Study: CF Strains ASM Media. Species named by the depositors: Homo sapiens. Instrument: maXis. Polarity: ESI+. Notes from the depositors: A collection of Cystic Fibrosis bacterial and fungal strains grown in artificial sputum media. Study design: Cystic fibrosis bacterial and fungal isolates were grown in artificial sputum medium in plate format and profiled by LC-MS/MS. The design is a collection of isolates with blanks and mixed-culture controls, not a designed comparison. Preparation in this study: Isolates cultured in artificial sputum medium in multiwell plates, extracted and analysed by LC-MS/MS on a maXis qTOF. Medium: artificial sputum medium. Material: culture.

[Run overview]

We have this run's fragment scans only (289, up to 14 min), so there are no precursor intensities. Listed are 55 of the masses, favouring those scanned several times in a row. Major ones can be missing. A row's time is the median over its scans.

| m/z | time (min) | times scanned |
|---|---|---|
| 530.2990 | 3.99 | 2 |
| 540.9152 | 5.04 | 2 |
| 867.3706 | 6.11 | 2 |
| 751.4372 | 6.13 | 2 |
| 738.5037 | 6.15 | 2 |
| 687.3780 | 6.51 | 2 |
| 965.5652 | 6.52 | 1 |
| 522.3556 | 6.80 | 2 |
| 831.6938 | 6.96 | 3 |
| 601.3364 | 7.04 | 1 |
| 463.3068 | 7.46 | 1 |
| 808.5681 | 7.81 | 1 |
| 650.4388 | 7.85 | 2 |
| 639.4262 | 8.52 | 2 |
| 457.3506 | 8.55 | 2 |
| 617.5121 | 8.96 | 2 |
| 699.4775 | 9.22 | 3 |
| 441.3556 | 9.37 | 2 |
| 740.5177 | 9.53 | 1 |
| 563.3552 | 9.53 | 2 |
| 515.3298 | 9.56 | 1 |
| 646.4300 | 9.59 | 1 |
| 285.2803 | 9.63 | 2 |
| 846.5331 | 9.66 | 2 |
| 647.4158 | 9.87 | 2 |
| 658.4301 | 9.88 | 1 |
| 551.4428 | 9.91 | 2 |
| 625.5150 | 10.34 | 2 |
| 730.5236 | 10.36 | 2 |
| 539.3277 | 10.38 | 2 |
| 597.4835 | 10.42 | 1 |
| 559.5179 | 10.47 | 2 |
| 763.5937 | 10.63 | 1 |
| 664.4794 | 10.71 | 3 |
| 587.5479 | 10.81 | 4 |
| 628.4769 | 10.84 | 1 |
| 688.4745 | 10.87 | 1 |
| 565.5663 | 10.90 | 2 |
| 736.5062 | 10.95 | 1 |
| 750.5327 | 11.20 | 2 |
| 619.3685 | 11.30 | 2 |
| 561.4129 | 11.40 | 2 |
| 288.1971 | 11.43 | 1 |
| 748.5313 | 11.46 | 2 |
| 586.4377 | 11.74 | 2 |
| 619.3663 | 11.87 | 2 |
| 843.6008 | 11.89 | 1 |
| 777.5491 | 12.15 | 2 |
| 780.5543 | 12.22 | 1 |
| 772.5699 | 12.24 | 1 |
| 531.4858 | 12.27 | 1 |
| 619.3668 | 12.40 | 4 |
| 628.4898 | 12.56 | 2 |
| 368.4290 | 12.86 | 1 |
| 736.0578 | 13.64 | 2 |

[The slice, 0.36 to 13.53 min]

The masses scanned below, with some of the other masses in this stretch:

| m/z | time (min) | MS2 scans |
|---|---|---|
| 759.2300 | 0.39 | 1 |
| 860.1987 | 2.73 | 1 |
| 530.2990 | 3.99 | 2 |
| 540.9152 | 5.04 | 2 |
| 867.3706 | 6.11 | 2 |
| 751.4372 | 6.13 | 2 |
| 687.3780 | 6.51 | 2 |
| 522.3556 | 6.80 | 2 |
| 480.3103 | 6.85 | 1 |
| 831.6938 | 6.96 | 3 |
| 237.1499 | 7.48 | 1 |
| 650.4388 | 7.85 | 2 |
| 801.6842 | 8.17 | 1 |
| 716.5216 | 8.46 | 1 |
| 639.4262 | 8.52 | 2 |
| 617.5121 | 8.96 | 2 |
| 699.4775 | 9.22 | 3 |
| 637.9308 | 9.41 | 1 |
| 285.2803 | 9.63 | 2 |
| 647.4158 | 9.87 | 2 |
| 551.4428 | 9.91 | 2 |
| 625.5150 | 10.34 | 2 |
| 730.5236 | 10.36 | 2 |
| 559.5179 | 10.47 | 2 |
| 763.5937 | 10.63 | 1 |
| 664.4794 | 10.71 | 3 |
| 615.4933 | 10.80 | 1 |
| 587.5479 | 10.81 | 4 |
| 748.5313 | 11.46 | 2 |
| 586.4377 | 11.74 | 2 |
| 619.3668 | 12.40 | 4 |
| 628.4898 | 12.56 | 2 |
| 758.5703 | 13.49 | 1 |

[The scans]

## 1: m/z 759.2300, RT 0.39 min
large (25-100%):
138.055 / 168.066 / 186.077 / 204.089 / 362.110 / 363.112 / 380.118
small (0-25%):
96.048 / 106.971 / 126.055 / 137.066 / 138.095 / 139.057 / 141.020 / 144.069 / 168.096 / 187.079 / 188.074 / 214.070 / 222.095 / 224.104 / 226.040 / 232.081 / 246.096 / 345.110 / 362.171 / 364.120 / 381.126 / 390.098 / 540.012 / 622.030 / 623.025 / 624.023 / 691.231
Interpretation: Composition C28H43N2O22+; not identified further. Estimated probability 0.96. Class: Organooxygen compounds.
Annotated peaks:
126.055 = C6H8NO2+
138.055 = C7H8NO2+
168.066 = C8H10NO3+
186.077 = C8H12NO4+
214.070 = C9H12NO5+
232.081 = C9H14NO6+
246.096 = C10H16NO6+
362.110 = C14H20NO10+
364.120 = C21H18NO5+
380.118 = C14H22NO11+
390.098 = C22H16NO6+
691.231 = C26H43O21+ (loss of C2N2O)

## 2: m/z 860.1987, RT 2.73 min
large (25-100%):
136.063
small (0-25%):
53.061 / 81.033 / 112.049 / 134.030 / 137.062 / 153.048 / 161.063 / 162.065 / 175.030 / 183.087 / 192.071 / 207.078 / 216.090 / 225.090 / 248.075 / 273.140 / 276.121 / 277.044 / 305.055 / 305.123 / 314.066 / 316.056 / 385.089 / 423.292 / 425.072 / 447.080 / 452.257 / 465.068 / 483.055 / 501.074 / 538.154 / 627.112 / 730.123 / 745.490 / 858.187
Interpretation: Ion formula probably C30H40N9O17P2+. Estimated probability 0.57.
Annotated peaks:
81.033 = C5H5O+
Structure candidates for C30H39N9O17P2 [M+H]+, most likely first:
Cc1cn(C2CC(O)C(COP(=O)(O)OC3CC(n4cc(C)c(=O)[nH]c4=O)OC3COP(=O)(O)OC3CC(n4cnc5c(N)ncnc54)OC3CO)O2)c(=O)[nH]c1=O: 29%
Cc1cn(C2CC(O)C(COP(=O)(O)OC3CC(n4cnc5c(N)ncnc54)OC3COP(=O)(O)OC3CC(n4cc(C)c(=O)[nH]c4=O)OC3CO)O2)c(=O)[nH]c1=O: 11%
Cc1cn(C2CC(O)C(COP(=O)(O)OC3CC(n4cnc5cnc(N)nc54)OC3COP(=O)(O)OC3CC(n4cc(C)c(=O)[nH]c4=O)OC3CO)O2)c(=O)[nH]c1=O: 8%
Cc1cn(C2CC(OP(=O)(O)OCC3OC(n4cc(C)c(=O)[nH]c4=O)CC3OP(=O)(O)OCC3OC(n4cnc5c(N)ncnc54)CC3O)C(CO)O2)c(=O)[nH]c1=O: 6%
not listed: 46%

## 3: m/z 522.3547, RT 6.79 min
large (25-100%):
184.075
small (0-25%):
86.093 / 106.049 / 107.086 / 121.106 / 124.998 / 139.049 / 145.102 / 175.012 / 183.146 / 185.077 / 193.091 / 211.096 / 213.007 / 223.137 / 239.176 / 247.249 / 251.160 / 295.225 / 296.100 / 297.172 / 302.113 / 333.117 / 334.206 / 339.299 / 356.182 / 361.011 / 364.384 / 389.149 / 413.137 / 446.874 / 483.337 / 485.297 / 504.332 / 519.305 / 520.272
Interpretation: Composition C26H53NO7P+; not identified further. Estimated probability 0.97. Class: Glycerophospholipids.
Annotated peaks:
106.049 = C3H8NO3+
107.086 = C8H11+
145.102 = C11H13+
211.096 = C11H15O4+
239.176 = C11H28O3P+
295.225 = C18H31O3+
356.182 = C14H31NO7P+

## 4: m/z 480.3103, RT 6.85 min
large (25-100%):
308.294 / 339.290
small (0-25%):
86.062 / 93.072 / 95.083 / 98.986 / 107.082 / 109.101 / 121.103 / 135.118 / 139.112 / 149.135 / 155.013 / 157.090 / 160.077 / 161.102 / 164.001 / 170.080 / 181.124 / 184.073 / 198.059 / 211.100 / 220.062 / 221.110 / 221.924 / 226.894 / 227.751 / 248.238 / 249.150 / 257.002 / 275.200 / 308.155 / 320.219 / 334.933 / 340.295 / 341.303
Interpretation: Ion formula probably C23H47NO7P+. Estimated probability 0.87. Class: Glycerophospholipids.
Annotated peaks:
109.101 = C8H13+
135.118 = C10H15+
139.112 = C9H15O+
160.077 = C10H10NO+
170.080 = C8H12NO3+
181.124 = C11H17O2+
184.073 = C5H15NO4P+
248.238 = C17H30N+
249.150 = C15H21O3+
308.294 = C20H38NO+
339.290 = C21H39O3+
341.303 = C21H41O3+

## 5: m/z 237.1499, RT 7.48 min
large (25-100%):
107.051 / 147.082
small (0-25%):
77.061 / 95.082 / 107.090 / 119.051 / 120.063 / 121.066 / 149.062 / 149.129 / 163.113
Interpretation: Composition C14H21O3+; not identified further. A better scan would help confirm this.

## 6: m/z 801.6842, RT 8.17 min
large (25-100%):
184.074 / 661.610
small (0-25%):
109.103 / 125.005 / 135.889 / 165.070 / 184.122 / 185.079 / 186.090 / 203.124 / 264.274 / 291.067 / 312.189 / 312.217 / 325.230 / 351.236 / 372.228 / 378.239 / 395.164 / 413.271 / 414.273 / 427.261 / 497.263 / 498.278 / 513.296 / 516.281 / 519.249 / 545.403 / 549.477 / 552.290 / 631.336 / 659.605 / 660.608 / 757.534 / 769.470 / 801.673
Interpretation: Lipid: SM 41:1;O2 (C46H93N2O6P, [M+H]+).
Annotated peaks:
165.070 = C13H9+
184.074 = C5H15NO4P+
372.228 = C19H35NO4P+
378.239 = C18H37NO5P+
549.477 = C30H66N2O4P+

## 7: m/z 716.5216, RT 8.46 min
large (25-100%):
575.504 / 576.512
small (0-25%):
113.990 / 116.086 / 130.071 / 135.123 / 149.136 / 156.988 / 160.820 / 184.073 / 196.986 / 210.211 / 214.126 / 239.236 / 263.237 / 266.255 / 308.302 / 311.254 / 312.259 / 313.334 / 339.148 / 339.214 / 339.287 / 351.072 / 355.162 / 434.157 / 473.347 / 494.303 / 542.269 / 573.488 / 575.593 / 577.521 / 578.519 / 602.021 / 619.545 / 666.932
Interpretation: Composition C39H75NO8P+; not identified further. Estimated probability 0.99. Class: Glycerophospholipids.
Annotated peaks:
184.073 = C5H15NO4P+
239.236 = C16H31O+
263.237 = C18H31O+
339.214 = C19H31O5+
339.287 = C21H39O3+
573.488 = C37H65O4+
575.504 = C37H67O4+
576.512 = C33H71NO4P+
577.521 = C37H69O4+

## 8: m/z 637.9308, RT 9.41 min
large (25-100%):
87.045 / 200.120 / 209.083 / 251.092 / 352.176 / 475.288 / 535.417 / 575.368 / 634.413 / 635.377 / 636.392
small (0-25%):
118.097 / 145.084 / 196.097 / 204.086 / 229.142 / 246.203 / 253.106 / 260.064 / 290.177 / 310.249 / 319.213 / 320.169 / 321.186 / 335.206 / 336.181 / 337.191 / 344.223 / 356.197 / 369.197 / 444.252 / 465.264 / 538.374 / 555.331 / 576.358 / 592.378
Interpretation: Small ions: 118.097 C4H12N3O+, 87.045 C4H7O2+. No formula scored well. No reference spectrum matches.

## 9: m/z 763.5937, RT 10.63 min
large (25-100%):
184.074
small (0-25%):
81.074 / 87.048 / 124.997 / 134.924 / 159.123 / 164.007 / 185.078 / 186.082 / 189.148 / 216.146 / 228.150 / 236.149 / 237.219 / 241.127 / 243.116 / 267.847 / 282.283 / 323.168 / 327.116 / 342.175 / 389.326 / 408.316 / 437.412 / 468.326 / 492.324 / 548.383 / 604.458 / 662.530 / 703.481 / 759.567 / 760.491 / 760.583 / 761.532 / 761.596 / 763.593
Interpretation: Probably PC 33:1, C41H80NO8P, as [M+NH4]+. Estimated probability 0.78.
Annotated peaks:
124.997 = C4HN2O3+
189.148 = C10H21O3+
236.149 = C10H22NO5+
237.219 = C16H29O+
389.326 = C22H45O5+
437.412 = C27H53N2O2+
662.530 = C40H73NO4P+
763.593 = precursor

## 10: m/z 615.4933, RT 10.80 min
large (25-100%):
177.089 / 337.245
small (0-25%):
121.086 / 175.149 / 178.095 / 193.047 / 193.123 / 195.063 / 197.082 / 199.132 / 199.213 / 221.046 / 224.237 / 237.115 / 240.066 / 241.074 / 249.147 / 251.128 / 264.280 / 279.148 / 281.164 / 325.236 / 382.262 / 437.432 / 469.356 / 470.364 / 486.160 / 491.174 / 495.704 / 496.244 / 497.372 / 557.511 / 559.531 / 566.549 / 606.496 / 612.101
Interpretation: Small ions: 121.086 C5H13O3+. No formula scored well. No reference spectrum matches.

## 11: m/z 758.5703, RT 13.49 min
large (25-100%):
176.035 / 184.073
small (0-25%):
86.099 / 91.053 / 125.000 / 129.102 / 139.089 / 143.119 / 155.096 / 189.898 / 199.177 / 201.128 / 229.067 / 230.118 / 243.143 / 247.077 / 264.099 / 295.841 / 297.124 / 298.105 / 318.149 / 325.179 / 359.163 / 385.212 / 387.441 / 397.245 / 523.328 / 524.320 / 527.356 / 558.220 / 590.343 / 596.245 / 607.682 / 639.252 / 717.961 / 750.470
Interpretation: Level 3: PC 34:2 | C42H80NO8P | [M+H]+.
Annotated peaks:
125.000 = C2H6O4P+
176.035 = C9H6NO3+
184.073 = C5H15NO4P+
201.128 = C14H17O+
230.118 = C14H16NO2+
247.077 = C17H11O2+
264.099 = C10H19NO5P+
297.124 = C15H22O4P+
385.212 = C20H34O5P+

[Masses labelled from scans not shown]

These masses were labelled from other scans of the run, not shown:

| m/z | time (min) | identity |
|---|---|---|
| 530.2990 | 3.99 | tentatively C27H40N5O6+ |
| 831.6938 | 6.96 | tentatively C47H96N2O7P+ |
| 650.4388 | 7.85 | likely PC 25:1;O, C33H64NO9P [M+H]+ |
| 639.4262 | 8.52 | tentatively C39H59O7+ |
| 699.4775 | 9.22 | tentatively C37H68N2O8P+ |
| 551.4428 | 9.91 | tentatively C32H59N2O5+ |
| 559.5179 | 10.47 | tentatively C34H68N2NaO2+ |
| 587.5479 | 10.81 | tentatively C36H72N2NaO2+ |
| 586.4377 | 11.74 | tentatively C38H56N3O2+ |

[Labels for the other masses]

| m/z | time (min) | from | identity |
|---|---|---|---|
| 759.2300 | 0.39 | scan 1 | C28H43N2O22+ |
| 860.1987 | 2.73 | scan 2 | tentatively C30H40N9O17P2+ |
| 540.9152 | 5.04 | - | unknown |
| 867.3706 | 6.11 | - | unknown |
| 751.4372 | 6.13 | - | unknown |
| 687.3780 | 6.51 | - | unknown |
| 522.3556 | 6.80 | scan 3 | C26H53NO7P+ |
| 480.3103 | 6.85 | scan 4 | tentatively C23H47NO7P+ |
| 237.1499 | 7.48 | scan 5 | probably C14H21O3+ |
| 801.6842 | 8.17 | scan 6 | SM 41:1;O2, C46H93N2O6P [M+H]+ |
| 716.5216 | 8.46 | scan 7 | C39H75NO8P+ |
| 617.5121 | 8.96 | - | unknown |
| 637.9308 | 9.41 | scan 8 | unknown |
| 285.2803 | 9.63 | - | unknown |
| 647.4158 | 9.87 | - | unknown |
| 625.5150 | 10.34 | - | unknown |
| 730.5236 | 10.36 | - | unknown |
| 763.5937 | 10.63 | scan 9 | likely PC 33:1, C41H80NO8P [M+NH4]+ |
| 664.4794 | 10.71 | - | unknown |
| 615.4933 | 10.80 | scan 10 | unknown |
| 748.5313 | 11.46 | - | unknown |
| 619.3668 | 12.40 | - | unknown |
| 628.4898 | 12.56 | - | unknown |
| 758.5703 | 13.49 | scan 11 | PC 34:2, C42H80NO8P [M+H]+ |